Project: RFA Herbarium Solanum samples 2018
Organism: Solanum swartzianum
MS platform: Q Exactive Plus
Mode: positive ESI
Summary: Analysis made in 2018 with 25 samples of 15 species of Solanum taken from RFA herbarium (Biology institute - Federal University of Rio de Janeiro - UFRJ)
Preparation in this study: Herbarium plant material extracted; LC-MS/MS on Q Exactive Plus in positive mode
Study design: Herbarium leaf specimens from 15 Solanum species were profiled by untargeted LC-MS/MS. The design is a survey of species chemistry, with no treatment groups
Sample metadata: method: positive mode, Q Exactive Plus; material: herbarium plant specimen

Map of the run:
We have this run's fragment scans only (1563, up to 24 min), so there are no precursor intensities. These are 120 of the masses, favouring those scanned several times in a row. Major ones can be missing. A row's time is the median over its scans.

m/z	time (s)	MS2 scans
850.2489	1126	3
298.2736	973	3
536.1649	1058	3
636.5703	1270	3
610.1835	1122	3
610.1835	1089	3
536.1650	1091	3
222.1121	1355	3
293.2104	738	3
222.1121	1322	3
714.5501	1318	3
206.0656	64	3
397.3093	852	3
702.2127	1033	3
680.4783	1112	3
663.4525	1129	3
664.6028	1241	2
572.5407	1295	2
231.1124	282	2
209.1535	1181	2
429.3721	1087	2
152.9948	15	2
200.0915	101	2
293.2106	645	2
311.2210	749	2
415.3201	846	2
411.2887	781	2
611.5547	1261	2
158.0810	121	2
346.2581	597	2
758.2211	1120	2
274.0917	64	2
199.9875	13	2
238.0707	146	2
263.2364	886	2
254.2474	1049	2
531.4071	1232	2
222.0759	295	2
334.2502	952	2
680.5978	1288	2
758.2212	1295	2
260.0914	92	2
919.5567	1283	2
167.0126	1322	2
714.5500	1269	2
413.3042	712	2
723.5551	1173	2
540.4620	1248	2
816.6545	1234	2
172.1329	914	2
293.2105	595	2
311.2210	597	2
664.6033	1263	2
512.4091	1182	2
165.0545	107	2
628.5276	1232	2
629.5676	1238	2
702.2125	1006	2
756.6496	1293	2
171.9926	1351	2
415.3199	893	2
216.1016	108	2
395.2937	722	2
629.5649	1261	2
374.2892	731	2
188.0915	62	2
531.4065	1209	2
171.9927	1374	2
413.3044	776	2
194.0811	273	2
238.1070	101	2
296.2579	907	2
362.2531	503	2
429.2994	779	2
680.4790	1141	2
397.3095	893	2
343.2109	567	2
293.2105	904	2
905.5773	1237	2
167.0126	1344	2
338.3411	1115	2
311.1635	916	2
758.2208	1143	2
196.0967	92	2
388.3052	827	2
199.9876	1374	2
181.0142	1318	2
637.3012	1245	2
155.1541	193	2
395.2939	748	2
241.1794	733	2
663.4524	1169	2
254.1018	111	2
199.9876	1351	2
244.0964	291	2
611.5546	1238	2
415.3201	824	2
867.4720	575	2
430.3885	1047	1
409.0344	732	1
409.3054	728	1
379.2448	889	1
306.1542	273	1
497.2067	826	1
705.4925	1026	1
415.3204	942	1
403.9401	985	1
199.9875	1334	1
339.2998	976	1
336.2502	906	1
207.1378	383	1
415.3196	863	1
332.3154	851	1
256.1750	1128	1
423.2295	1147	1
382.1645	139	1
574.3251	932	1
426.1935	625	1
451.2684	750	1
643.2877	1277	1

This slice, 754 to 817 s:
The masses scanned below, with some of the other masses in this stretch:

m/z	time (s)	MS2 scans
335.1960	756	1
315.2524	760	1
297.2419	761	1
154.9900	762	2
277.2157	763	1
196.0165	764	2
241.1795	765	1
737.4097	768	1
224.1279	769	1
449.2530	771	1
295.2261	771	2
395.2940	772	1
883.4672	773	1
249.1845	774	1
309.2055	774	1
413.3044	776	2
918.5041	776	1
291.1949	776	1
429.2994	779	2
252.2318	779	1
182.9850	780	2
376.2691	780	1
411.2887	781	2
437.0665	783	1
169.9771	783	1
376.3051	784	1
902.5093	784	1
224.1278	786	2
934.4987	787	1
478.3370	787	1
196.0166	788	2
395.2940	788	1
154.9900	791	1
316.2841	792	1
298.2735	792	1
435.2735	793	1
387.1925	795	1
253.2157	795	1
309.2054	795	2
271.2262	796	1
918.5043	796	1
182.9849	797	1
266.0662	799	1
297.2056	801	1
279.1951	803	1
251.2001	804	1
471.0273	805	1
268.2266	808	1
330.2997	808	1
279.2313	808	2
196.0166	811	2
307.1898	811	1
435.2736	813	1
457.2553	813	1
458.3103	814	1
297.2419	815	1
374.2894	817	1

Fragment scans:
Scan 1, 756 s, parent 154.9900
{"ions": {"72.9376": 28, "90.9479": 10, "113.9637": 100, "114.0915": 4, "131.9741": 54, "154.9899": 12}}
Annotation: Likely inorganic or metal-containing ion.

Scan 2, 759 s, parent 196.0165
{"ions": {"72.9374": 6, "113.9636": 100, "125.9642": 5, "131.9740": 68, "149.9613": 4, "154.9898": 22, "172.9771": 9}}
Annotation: Likely inorganic or metal-containing ion.

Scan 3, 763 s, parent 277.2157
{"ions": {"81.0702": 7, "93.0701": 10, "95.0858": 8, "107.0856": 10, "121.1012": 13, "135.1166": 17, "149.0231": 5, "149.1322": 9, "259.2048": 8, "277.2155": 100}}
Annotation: Ion formula C18H29O2+; adduct and structure open.
Peak assignments: 277.2155: precursor; 259.2048: C18H27O+ loss of H2O; 149.1322: C11H17+; 135.1166: C10H15+; 121.1012: C9H13+; 107.0856: C8H11+; 95.0858: C7H11+; 93.0701: C7H9+; 81.0702: C6H9+

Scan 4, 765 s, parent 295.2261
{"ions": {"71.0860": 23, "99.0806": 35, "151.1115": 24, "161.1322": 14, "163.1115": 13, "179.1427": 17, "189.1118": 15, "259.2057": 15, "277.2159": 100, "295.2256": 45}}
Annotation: Likely formula C18H30O3 ([M+H]+, ion C18H31O3+). Class: Fatty Acyls.
Peak assignments: 295.2256: precursor; 277.2159: C18H29O2+ loss of H2O; 259.2057: C18H27O+ loss of 2 H2O; 179.1427: C12H19O+; 163.1115: C11H15O+; 161.1322: C12H17+; 151.1115: C10H15O+; 99.0806: C6H11O+; 71.0860: C5H11+

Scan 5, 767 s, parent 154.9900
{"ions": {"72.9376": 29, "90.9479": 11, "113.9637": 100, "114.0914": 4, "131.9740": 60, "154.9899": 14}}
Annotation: Likely inorganic or metal-containing ion.

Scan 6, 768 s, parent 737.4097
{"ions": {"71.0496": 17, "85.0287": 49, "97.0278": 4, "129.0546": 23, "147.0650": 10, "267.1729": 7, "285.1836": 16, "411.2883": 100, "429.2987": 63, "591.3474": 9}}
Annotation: Fragments with one fitting formula: 147.0650 C6H11O4+, 129.0546 C6H9O3+, 85.0287 C4H5O2+.

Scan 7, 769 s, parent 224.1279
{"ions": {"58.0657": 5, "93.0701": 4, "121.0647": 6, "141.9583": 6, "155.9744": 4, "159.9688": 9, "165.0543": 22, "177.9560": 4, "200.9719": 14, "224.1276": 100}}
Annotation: Tentative composition C12H18NO3+.

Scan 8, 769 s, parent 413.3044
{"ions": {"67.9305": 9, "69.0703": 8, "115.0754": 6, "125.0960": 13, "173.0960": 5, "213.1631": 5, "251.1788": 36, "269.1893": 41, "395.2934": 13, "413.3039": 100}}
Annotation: Ion formula C27H41O3+; adduct and structure open.
Peak assignments: 413.3039: precursor; 395.2934: C27H39O2+ loss of H2O; 269.1893: C19H25O+; 251.1788: C19H23+; 213.1631: C16H21+; 173.0960: C12H13O+; 125.0960: C8H13O+; 115.0754: C6H11O2+; 69.0703: C5H9+

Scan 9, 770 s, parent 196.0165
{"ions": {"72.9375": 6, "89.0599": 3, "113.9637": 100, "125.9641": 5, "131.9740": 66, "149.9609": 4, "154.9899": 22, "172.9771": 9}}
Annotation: Likely inorganic or metal-containing ion.

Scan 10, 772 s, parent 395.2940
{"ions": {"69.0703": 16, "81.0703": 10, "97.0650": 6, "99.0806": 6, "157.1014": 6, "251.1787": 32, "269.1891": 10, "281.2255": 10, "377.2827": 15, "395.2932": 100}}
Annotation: Ion formula C27H39O2+; adduct and structure open. May be an in-source fragment.
Peak assignments: 395.2932: precursor; 377.2827: C27H37O+ loss of H2O; 281.2255: C21H29+; 269.1891: C19H25O+; 251.1787: C19H23+; 157.1014: C12H13+; 99.0806: C6H11O+; 97.0650: C6H9O+; 81.0703: C6H9+; 69.0703: C5H9+

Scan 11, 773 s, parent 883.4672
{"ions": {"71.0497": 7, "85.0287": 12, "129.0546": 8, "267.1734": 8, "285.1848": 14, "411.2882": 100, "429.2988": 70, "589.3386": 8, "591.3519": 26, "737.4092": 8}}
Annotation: Likely formula C45H70O17 ([M+H]+, ion C45H71O17+).
Possible structures for C45H70O17 [M+H]+ (probability): CC1CCC2(OC1)OC1CC3C4C(=O)C=C5CC(OC6OC(CO)C(OC7OC(C)C(O)C(O)C7O)C(O)C6OC6OC(C)C(O)C(O)C6O)CCC5(C)C4CCC3(C)C1C2C, p=13%; not listed, p=87%
Peak assignments: 737.4092: C39H61O13+; 591.3519: C33H51O9+; 429.2988: C27H41O4+; 411.2882: C27H39O3+; 285.1848: C19H25O2+; 267.1734: C19H23O+; 129.0546: C6H9O3+; 85.0287: C4H5O2+; 71.0497: C4H7O+

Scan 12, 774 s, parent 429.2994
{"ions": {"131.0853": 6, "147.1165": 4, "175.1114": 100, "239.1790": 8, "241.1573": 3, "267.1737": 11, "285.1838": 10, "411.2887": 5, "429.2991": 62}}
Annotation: Ion formula C27H41O4+; adduct and structure open.
Peak assignments: 429.2991: precursor; 411.2887: C27H39O3+ loss of H2O; 285.1838: C19H25O2+; 267.1737: C19H23O+; 239.1790: C18H23+; 175.1114: C12H15O+; 147.1165: C11H15+; 131.0853: C10H11+

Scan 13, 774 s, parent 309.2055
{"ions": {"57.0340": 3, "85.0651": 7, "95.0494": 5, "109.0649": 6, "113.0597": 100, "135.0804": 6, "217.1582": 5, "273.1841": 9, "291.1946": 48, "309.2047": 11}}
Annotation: Ion formula C18H29O4+; adduct and structure open.
Possible structures for C18H28O4 [M+H]+ (probability): 9-L1-PhytoP (LMFA02030005), CCC1=C(C=CC(O)CCCCCCCC(=O)O)CCC1=O, p=11%; not listed, p=89%
Peak assignments: 309.2047: precursor; 291.1946: C18H27O3+ loss of H2O; 273.1841: C18H25O2+ loss of 2 H2O; 217.1582: C15H21O+ loss of C3H8O3; 135.0804: C9H11O+; 113.0597: C6H9O2+; 109.0649: C7H9O+; 95.0494: C6H7O+; 85.0651: C5H9O+

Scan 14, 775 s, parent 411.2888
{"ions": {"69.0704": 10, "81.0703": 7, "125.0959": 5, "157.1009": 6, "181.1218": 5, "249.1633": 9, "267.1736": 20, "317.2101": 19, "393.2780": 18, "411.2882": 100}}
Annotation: Ion formula C27H39O3+; adduct and structure open.
Peak assignments: 411.2882: precursor; 393.2780: C27H37O2+ loss of H2O; 317.2101: C20H29O3+ loss of C7H10; 267.1736: C19H23O+; 249.1633: C19H21+; 181.1218: C11H17O2+; 157.1009: C12H13+; 125.0959: C8H13O+; 81.0703: C6H9+; 69.0704: C5H9+

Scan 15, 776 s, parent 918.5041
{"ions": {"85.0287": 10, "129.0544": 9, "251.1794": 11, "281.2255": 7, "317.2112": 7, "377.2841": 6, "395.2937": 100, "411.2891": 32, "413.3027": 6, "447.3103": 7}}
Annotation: Likely formula C45H72O18 ([M+NH4]+, ion C45H76NO18+).
Peak assignments: 447.3103: C27H43O5+; 411.2891: C27H39O3+; 395.2937: C27H39O2+; 377.2841: C27H37O+; 317.2112: C20H29O3+; 281.2255: C21H29+; 251.1794: C19H23+; 129.0544: C6H9O3+; 85.0287: C4H5O2+

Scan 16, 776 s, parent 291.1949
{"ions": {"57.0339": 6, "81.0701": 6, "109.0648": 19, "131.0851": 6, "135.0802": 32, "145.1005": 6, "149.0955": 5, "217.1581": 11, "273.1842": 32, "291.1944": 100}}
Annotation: Ion formula C18H27O3+; adduct and structure open.
Peak assignments: 291.1944: precursor; 273.1842: C18H25O2+ loss of H2O; 217.1581: C15H21O+ loss of C3H6O2; 149.0955: C10H13O+; 145.1005: C11H13+; 135.0802: C9H11O+; 131.0851: C10H11+; 109.0648: C7H9O+; 81.0701: C6H9+; 57.0339: C3H5O+

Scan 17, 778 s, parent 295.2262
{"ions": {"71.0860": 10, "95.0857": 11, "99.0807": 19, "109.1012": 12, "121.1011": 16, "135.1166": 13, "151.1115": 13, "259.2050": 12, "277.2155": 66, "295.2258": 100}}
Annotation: Ion formula C18H31O3+; adduct and structure open.
Peak assignments: 295.2258: precursor; 277.2155: C18H29O2+ loss of H2O; 259.2050: C18H27O+ loss of 2 H2O; 151.1115: C10H15O+; 135.1166: C10H15+; 121.1011: C9H13+; 109.1012: C8H13+; 99.0807: C6H11O+; 95.0857: C7H11+; 71.0860: C5H11+

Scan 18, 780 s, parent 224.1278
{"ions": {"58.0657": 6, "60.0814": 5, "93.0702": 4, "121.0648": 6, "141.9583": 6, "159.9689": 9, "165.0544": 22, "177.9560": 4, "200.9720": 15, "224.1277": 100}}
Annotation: Tentative composition C12H18NO3+.

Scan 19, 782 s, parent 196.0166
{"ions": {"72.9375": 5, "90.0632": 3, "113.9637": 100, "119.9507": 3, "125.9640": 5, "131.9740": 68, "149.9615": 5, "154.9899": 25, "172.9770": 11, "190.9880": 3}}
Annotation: Likely inorganic or metal-containing ion.

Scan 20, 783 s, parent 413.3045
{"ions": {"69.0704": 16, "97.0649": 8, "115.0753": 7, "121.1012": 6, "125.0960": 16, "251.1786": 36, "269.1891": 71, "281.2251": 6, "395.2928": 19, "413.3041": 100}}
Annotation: Ion formula C27H41O3+; adduct and structure open.
Peak assignments: 413.3041: precursor; 281.2251: C21H29+; 269.1891: C19H25O+; 251.1786: C19H23+; 125.0960: C8H13O+; 121.1012: C9H13+; 115.0753: C6H11O2+; 97.0649: C6H9O+; 69.0704: C5H9+

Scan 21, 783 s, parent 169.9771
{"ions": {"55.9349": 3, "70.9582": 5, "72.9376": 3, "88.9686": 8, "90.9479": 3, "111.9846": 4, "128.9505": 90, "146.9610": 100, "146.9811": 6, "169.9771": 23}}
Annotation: Likely inorganic or metal-containing ion.

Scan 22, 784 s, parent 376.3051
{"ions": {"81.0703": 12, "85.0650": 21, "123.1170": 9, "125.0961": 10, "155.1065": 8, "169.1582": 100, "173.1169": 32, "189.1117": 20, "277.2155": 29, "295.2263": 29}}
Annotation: Likely formula C20H38O5 ([M+NH4]+, ion C20H42NO5+). Class: Fatty Acyls.
Peak assignments: 295.2263: C18H31O3+; 277.2155: C18H29O2+; 189.1117: C9H17O4+; 173.1169: C9H17O3+; 169.1582: C11H21O+; 155.1065: C9H15O2+; 125.0961: C8H13O+; 123.1170: C9H15+; 85.0650: C5H9O+; 81.0703: C6H9+

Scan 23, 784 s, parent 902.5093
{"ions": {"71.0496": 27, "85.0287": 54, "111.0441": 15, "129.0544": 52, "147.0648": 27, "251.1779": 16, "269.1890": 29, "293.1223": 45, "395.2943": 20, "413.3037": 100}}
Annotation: [M+NH4]+ of C45H72O17; a weak lead is CC1CCC2(OC1)OC1CC3C4CC=C5CC(OC6OC(CO)C(OC7OC(C)C(O)C(O)C7OC7OC(C)C(O)C(O)C7O)C(O)C6O)CCC5(C)C4CCC3(C)C1(O)C2C or something close to it. Class: Steroids and steroid derivatives.
Peak assignments: 413.3037: C27H41O3+; 395.2943: C27H39O2+; 293.1223: C12H21O8+; 269.1890: C19H25O+; 147.0648: C6H11O4+; 129.0544: C6H9O3+; 111.0441: C6H7O2+; 85.0287: C4H5O2+; 71.0496: C4H7O+

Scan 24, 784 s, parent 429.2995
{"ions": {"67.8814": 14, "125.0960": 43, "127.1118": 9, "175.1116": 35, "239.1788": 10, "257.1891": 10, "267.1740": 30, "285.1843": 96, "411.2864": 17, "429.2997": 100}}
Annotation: Ion formula C27H41O4+; adduct and structure open.
Peak assignments: 429.2997: precursor; 285.1843: C19H25O2+; 267.1740: C19H23O+; 257.1891: C18H25O+; 239.1788: C18H23+; 175.1116: C12H15O+; 127.1118: C8H15O+; 125.0960: C8H13O+

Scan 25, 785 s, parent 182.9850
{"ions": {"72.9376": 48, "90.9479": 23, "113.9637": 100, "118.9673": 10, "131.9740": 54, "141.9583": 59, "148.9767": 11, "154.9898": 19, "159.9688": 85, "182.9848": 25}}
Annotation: Likely inorganic or metal-containing ion.

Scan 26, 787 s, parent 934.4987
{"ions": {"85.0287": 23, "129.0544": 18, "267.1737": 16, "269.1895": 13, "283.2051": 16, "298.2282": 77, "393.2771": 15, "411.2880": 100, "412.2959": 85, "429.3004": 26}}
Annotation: Tentative composition C45H76NO19+. Class: Steroids and steroid derivatives.
Peak assignments: 429.3004: C27H41O4+; 412.2959: C27H40O3+•; 411.2880: C27H39O3+; 298.2282: C21H30O+•; 283.2051: C20H27O+; 269.1895: C19H25O+; 267.1737: C19H23O+; 129.0544: C6H9O3+; 85.0287: C4H5O2+

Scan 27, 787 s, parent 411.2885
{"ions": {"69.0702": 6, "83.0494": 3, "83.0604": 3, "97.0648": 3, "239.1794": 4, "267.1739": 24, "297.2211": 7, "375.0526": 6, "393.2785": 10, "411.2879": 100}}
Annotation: Ion formula C27H39O3+; adduct and structure open.
Peak assignments: 411.2879: precursor; 393.2785: C27H37O2+ loss of H2O; 297.2211: C21H29O+; 267.1739: C19H23O+; 239.1794: C18H23+; 97.0648: C6H9O+; 83.0494: C5H7O+; 69.0702: C5H9+

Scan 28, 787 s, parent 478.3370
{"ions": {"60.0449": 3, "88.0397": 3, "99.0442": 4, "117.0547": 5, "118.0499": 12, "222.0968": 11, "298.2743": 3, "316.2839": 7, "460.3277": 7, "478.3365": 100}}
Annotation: Likely formula C24H47NO8 ([M+H]+, ion C24H48NO8+).
Peak assignments: 478.3365: precursor; 460.3277: C24H46NO7+ loss of H2O; 316.2839: C18H38NO3+; 298.2743: C18H36NO2+; 222.0968: C8H16NO6+; 118.0499: C4H8NO3+; 117.0547: C5H9O3+; 99.0442: C5H7O2+; 88.0397: C3H6NO2+; 60.0449: C2H6NO+

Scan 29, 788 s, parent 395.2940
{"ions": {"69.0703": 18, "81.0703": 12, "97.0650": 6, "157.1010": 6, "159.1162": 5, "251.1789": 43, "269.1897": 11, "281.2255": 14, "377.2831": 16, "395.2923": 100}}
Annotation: Ion formula C27H39O2+; adduct and structure open.
Peak assignments: 395.2923: precursor; 377.2831: C27H37O+ loss of H2O; 281.2255: C21H29+; 269.1897: C19H25O+; 251.1789: C19H23+; 159.1162: C12H15+; 157.1010: C12H13+; 97.0650: C6H9O+; 81.0703: C6H9+; 69.0703: C5H9+

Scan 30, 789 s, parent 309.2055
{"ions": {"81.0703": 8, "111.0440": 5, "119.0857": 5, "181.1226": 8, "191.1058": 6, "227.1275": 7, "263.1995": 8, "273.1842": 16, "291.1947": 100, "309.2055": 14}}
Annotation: Ion formula C18H29O4+; adduct and structure open.
Peak assignments: 309.2055: precursor; 291.1947: C18H27O3+ loss of H2O; 273.1842: C18H25O2+ loss of 2 H2O; 263.1995: C17H27O2+ loss of CH2O2; 227.1275: C12H19O4+ loss of C6H10; 191.1058: C12H15O2+; 181.1226: C11H17O2+; 119.0857: C9H11+; 111.0440: C6H7O2+; 81.0703: C6H9+

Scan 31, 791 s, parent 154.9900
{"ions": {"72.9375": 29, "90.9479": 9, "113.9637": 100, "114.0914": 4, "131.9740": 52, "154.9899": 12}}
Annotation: Likely inorganic or metal-containing ion.

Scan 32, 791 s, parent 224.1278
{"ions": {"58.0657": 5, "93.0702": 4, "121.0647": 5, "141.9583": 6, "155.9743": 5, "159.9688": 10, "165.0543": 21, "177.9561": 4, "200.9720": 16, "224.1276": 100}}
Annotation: Tentative composition C12H18NO3+.

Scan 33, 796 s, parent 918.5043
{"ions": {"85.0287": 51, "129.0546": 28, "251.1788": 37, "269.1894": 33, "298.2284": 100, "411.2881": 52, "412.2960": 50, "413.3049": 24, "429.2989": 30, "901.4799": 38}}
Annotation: Likely formula C45H72O18 ([M+NH4]+, ion C45H76NO18+). Class: Steroids and steroid derivatives.
Peak assignments: 901.4799: C45H73O18+ loss of NH3; 429.2989: C27H41O4+; 413.3049: C27H41O3+; 412.2960: C27H40O3+•; 411.2881: C27H39O3+; 298.2284: C21H30O+•; 269.1894: C19H25O+; 251.1788: C19H23+; 129.0546: C6H9O3+; 85.0287: C4H5O2+

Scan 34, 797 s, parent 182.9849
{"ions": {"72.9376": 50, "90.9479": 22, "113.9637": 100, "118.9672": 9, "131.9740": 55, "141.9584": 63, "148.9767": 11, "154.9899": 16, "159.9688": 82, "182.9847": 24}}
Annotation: Likely inorganic or metal-containing ion.

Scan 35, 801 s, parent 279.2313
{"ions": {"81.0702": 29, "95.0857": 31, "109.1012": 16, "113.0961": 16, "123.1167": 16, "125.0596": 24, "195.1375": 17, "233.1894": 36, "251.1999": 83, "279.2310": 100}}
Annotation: Ion formula C18H31O2+; adduct and structure open.
Peak assignments: 279.2310: precursor; 251.1999: C16H27O2+ loss of C2H4; 233.1894: C16H25O+ loss of C2H6O; 195.1375: C12H19O2+ loss of C6H12; 125.0596: C7H9O2+; 123.1167: C9H15+; 113.0961: C7H13O+; 109.1012: C8H13+; 95.0857: C7H11+; 81.0702: C6H9+

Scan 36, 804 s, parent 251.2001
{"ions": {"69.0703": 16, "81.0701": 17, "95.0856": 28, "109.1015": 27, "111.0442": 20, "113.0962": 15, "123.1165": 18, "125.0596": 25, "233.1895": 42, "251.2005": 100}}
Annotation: Likely formula C16H26O2 ([M+H]+, ion C16H27O2+).
Possible structures for C16H26O2 [M+H]+ (probability): Sclareolide, CC1(C)CCCC2(C)C1CCC1(C)OC(=O)CC12, p=28%; 6-hexyl-3,6-dimethyl-4,5,7,7a-tetrahydro-1-benzofuran-2-one, CCCCCCC1(C)CCC2=C(C)C(=O)OC2C1, p=8%; 4-[(E)-4,8,8-trimethylnon-3-enyl]-2H-furan-5-one, CC(=CCCC1=CCOC1=O)CCCC(C)(C)C, p=3%; not listed, p=61%
Peak assignments: 251.2005: precursor; 233.1895: C16H25O+ loss of H2O; 125.0596: C7H9O2+; 123.1165: C9H15+; 113.0962: C7H13O+; 111.0442: C6H7O2+; 109.1015: C8H13+; 95.0856: C7H11+; 81.0701: C6H9+; 69.0703: C5H9+

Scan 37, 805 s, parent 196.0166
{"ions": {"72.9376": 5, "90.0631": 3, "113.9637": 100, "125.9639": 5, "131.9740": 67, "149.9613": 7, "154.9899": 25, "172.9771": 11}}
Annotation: Likely inorganic or metal-containing ion.

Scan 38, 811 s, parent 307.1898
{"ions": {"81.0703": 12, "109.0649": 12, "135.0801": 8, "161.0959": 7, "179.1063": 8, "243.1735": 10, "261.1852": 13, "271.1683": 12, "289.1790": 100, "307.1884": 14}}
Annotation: Ion formula C18H27O4+; adduct and structure open.
Peak assignments: 307.1884: precursor; 289.1790: C18H25O3+ loss of H2O; 271.1683: C18H23O2+ loss of 2 H2O; 261.1852: C17H25O2+ loss of CH2O2; 243.1735: C17H23O+ loss of CH2O2 + H2O; 179.1063: C11H15O2+; 161.0959: C11H13O+; 135.0801: C9H11O+; 109.0649: C7H9O+; 81.0703: C6H9+

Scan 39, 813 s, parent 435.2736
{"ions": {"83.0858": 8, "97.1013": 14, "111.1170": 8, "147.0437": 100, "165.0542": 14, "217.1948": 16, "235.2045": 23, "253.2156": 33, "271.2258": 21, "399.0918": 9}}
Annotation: Ion formula C25H39O6+; adduct and structure open.
Peak assignments: 271.2258: C16H31O3+; 253.2156: C16H29O2+; 235.2045: C16H27O+; 217.1948: C16H25+; 165.0542: C9H9O3+; 147.0437: C9H7O2+; 111.1170: C8H15+; 97.1013: C7H13+; 83.0858: C6H11+

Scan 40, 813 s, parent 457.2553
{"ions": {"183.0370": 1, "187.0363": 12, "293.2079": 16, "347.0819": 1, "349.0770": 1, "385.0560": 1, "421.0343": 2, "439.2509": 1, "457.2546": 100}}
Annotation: Likely formula C25H38O6 ([M+Na]+, ion C25H38NaO6+).
Peak assignments: 457.2546: precursor; 293.2079: C16H30NaO3+; 187.0363: C9H8NaO3+

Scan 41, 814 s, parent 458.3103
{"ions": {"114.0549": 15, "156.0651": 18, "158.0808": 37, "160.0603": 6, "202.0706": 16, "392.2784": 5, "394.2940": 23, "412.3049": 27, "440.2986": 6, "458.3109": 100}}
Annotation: Ion formula C24H44NO7+; adduct and structure open.
Peak assignments: 458.3109: precursor; 412.3049: C23H42NO5+ loss of CH2O2; 394.2940: C23H40NO4+ loss of CH2O2 + H2O; 392.2784: C23H38NO4+; 202.0706: C8H12NO5+; 160.0603: C6H10NO4+; 158.0808: C7H12NO3+; 156.0651: C7H10NO3+; 114.0549: C5H8NO2+

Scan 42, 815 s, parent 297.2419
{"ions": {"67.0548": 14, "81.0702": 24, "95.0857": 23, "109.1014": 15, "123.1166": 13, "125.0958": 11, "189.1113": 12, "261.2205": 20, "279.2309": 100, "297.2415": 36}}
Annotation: Ion formula C18H33O3+; adduct and structure open.
Peak assignments: 297.2415: precursor; 279.2309: C18H31O2+ loss of H2O; 261.2205: C18H29O+ loss of 2 H2O; 125.0958: C8H13O+; 123.1166: C9H15+; 109.1014: C8H13+; 95.0857: C7H11+; 81.0702: C6H9+; 67.0548: C5H7+

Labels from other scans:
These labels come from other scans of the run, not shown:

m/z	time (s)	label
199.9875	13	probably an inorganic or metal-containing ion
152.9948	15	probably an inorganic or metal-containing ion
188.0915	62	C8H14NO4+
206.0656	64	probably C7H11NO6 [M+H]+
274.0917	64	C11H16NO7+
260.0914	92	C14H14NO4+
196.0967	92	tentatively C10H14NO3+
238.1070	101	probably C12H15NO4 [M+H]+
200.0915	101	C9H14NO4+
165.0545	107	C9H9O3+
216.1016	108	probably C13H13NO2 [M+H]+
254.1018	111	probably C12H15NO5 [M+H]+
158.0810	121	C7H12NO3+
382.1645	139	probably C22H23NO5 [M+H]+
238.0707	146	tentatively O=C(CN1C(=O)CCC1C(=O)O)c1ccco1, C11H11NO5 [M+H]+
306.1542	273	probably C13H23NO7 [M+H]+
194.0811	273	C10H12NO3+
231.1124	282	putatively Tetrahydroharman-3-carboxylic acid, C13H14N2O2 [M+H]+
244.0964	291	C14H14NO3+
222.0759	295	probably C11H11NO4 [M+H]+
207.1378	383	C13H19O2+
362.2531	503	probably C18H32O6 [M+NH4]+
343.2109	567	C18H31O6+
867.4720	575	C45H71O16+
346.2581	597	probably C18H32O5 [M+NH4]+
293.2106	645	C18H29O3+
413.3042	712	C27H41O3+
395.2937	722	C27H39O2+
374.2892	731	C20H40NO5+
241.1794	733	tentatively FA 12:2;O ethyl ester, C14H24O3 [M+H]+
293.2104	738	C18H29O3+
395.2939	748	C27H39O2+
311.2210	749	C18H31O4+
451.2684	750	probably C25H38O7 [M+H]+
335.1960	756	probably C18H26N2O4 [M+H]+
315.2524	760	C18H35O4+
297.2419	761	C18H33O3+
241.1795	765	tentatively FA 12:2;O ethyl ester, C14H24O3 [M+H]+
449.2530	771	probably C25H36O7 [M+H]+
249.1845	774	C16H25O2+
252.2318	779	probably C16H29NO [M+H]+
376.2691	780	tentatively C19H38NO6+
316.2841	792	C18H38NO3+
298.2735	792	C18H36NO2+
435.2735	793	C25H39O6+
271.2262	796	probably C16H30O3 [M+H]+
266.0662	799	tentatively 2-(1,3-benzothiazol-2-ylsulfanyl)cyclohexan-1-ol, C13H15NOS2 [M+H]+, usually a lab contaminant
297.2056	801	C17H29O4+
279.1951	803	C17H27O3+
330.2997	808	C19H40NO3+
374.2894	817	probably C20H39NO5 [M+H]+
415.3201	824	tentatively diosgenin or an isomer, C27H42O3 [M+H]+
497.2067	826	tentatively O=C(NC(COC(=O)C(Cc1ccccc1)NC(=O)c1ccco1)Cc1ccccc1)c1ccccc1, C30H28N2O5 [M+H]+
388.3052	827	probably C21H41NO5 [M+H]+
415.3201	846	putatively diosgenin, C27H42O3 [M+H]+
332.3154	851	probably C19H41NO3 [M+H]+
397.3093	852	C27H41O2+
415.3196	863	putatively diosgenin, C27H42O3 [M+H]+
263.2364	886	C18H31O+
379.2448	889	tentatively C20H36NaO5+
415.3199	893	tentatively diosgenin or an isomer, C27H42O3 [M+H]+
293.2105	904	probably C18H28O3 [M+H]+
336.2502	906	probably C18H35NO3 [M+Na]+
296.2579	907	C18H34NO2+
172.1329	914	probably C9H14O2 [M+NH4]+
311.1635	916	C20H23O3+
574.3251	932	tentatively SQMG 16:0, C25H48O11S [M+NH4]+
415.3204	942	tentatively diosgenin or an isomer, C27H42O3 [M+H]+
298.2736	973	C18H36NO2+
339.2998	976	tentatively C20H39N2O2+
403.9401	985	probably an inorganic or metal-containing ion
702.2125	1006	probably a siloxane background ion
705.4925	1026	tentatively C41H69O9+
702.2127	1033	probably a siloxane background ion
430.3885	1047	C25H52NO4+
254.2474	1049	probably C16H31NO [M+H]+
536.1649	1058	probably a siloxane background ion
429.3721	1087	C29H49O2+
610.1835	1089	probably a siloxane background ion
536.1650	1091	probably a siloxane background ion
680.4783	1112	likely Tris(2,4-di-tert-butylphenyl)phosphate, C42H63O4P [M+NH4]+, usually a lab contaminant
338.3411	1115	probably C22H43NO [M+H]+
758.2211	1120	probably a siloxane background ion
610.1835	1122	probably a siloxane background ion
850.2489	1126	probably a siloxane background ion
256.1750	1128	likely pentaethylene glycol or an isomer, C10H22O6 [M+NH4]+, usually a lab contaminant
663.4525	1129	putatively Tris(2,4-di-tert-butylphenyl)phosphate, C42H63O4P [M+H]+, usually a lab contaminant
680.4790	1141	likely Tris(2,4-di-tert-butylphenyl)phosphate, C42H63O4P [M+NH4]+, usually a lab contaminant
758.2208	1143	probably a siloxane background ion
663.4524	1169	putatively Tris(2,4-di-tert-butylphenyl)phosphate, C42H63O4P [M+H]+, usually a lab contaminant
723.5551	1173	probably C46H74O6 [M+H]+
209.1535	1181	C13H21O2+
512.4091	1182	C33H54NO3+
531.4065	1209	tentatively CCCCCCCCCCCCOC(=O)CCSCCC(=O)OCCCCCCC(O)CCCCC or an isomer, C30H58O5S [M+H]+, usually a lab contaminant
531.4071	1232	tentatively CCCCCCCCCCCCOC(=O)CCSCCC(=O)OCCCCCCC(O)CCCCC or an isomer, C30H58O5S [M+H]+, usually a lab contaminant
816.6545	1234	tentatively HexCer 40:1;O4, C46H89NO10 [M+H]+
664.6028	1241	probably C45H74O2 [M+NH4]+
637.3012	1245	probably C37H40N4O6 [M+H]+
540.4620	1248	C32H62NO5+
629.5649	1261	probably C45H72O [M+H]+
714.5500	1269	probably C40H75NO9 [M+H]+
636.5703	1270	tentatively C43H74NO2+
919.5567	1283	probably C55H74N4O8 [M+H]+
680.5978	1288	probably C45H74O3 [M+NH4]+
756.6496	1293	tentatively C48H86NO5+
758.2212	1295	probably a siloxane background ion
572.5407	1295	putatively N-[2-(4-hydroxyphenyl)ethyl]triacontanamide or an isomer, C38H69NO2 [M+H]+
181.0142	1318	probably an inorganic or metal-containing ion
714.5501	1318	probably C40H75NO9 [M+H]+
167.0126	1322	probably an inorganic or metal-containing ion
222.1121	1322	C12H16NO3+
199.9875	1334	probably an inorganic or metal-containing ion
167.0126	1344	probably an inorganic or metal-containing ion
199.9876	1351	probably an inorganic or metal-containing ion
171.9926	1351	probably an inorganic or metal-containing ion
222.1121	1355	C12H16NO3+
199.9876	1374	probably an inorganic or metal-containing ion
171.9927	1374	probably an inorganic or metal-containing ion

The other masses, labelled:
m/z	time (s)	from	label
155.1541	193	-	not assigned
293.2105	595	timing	probably [M+H-2H2O]+ of the molecule that gives 346.2581 (C18H32O5)
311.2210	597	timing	probably [M+H-H2O]+ of the molecule that gives 346.2581 (C18H32O5)
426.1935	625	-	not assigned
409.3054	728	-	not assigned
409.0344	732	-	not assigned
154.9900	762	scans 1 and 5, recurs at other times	probably an inorganic or metal-containing ion (perhaps background, or a peak's tail)
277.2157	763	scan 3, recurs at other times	C18H29O2+ (perhaps background, or a peak's tail)
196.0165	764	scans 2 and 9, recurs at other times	probably an inorganic or metal-containing ion (perhaps background, or a peak's tail)
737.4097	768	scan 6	not assigned
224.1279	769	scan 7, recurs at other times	tentatively C12H18NO3+ (perhaps background, or a peak's tail)
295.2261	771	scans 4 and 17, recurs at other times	probably C18H30O3 [M+H]+ (perhaps background, or a peak's tail)
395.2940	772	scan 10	C27H39O2+
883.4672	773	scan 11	probably C45H70O17 [M+H]+
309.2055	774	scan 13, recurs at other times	C18H29O4+ (perhaps background, or a peak's tail)
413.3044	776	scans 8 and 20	C27H41O3+
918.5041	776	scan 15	probably C45H72O18 [M+NH4]+
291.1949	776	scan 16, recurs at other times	C18H27O3+ (perhaps background, or a peak's tail)
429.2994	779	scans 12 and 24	C27H41O4+
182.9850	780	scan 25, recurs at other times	probably an inorganic or metal-containing ion (perhaps background, or a peak's tail)
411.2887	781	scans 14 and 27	C27H39O3+
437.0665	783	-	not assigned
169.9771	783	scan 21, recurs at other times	probably an inorganic or metal-containing ion (perhaps background, or a peak's tail)
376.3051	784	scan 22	probably C20H38O5 [M+NH4]+
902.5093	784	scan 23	tentatively CC1CCC2(OC1)OC1CC3C4CC=C5CC(OC6OC(CO)C(OC7OC(C)C(O)C(O)C7OC7OC(C)C(O)C(O)C7O)C(O)C6O)CCC5(C)C4CCC3(C)C1(O)C2C or an isomer, C45H72O17 [M+NH4]+
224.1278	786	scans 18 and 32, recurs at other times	tentatively C12H18NO3+ (perhaps background, or a peak's tail)
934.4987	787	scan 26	tentatively C45H76NO19+
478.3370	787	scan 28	probably C24H47NO8 [M+H]+
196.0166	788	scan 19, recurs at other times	probably an inorganic or metal-containing ion (perhaps background, or a peak's tail)
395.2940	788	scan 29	C27H39O2+
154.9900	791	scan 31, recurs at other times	probably an inorganic or metal-containing ion (perhaps background, or a peak's tail)
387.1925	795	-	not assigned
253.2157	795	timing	probably [M+H-H2O]+ of the molecule that gives 271.2262 (C16H30O3)
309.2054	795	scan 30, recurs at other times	C18H29O4+ (perhaps background, or a peak's tail)
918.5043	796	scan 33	probably C45H72O18 [M+NH4]+
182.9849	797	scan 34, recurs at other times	probably an inorganic or metal-containing ion (perhaps background, or a peak's tail)
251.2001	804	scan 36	probably C16H26O2 [M+H]+
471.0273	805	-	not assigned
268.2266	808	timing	probably [M+NH4]+ of the molecule that gives 251.2001 (C16H26O2)
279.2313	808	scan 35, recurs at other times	C18H31O2+ (perhaps background, or a peak's tail)
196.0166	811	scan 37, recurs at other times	probably an inorganic or metal-containing ion (perhaps background, or a peak's tail)
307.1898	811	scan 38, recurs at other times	C18H27O4+ (perhaps background, or a peak's tail)
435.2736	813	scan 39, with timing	probably [M+H]+ of the molecule that gives 457.2553 (C25H38O6)
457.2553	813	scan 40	probably C25H38O6 [M+Na]+
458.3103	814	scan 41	C24H44NO7+
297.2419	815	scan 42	C18H33O3+
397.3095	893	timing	probably [M+H-H2O]+ of the molecule that gives 415.3199 (tentatively diosgenin or an isomer)
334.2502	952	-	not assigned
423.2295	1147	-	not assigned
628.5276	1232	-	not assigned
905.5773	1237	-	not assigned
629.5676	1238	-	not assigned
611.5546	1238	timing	probably [M+H-2H2O]+ of the molecule that gives 664.6028 (C45H74O2)
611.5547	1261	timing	probably [M+H-H2O]+ of the molecule that gives 629.5649 (C45H72O)
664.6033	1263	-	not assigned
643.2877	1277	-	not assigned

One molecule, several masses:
- At 597 s, 3 masses probably come from one molecule, C18H32O5: 346.2581 [M+NH4]+, 311.2210 [M+H-H2O]+ and 293.2105 [M+H-2H2O]+.
- At 796 s, 2 masses probably come from one molecule, C16H30O3: 271.2262 [M+H]+ and 253.2157 [M+H-H2O]+.
- At 804 s, 2 masses probably come from one molecule, C16H26O2: 251.2001 [M+H]+ and 268.2266 [M+NH4]+.
- At 813 s, 2 masses probably come from one molecule, C25H38O6: 457.2553 [M+Na]+ and 435.2736 [M+H]+.
- At 893 s, 2 masses probably come from one molecule, tentatively diosgenin or an isomer (C27H42O3): 415.3199 [M+H]+ and 397.3095 [M+H-H2O]+.
- At 1241 s, 2 masses probably come from one molecule, C45H74O2: 664.6028 [M+NH4]+ and 611.5546 [M+H-2H2O]+.
- At 1261 s, 2 masses probably come from one molecule, C45H72O: 629.5649 [M+H]+ and 611.5547 [M+H-H2O]+.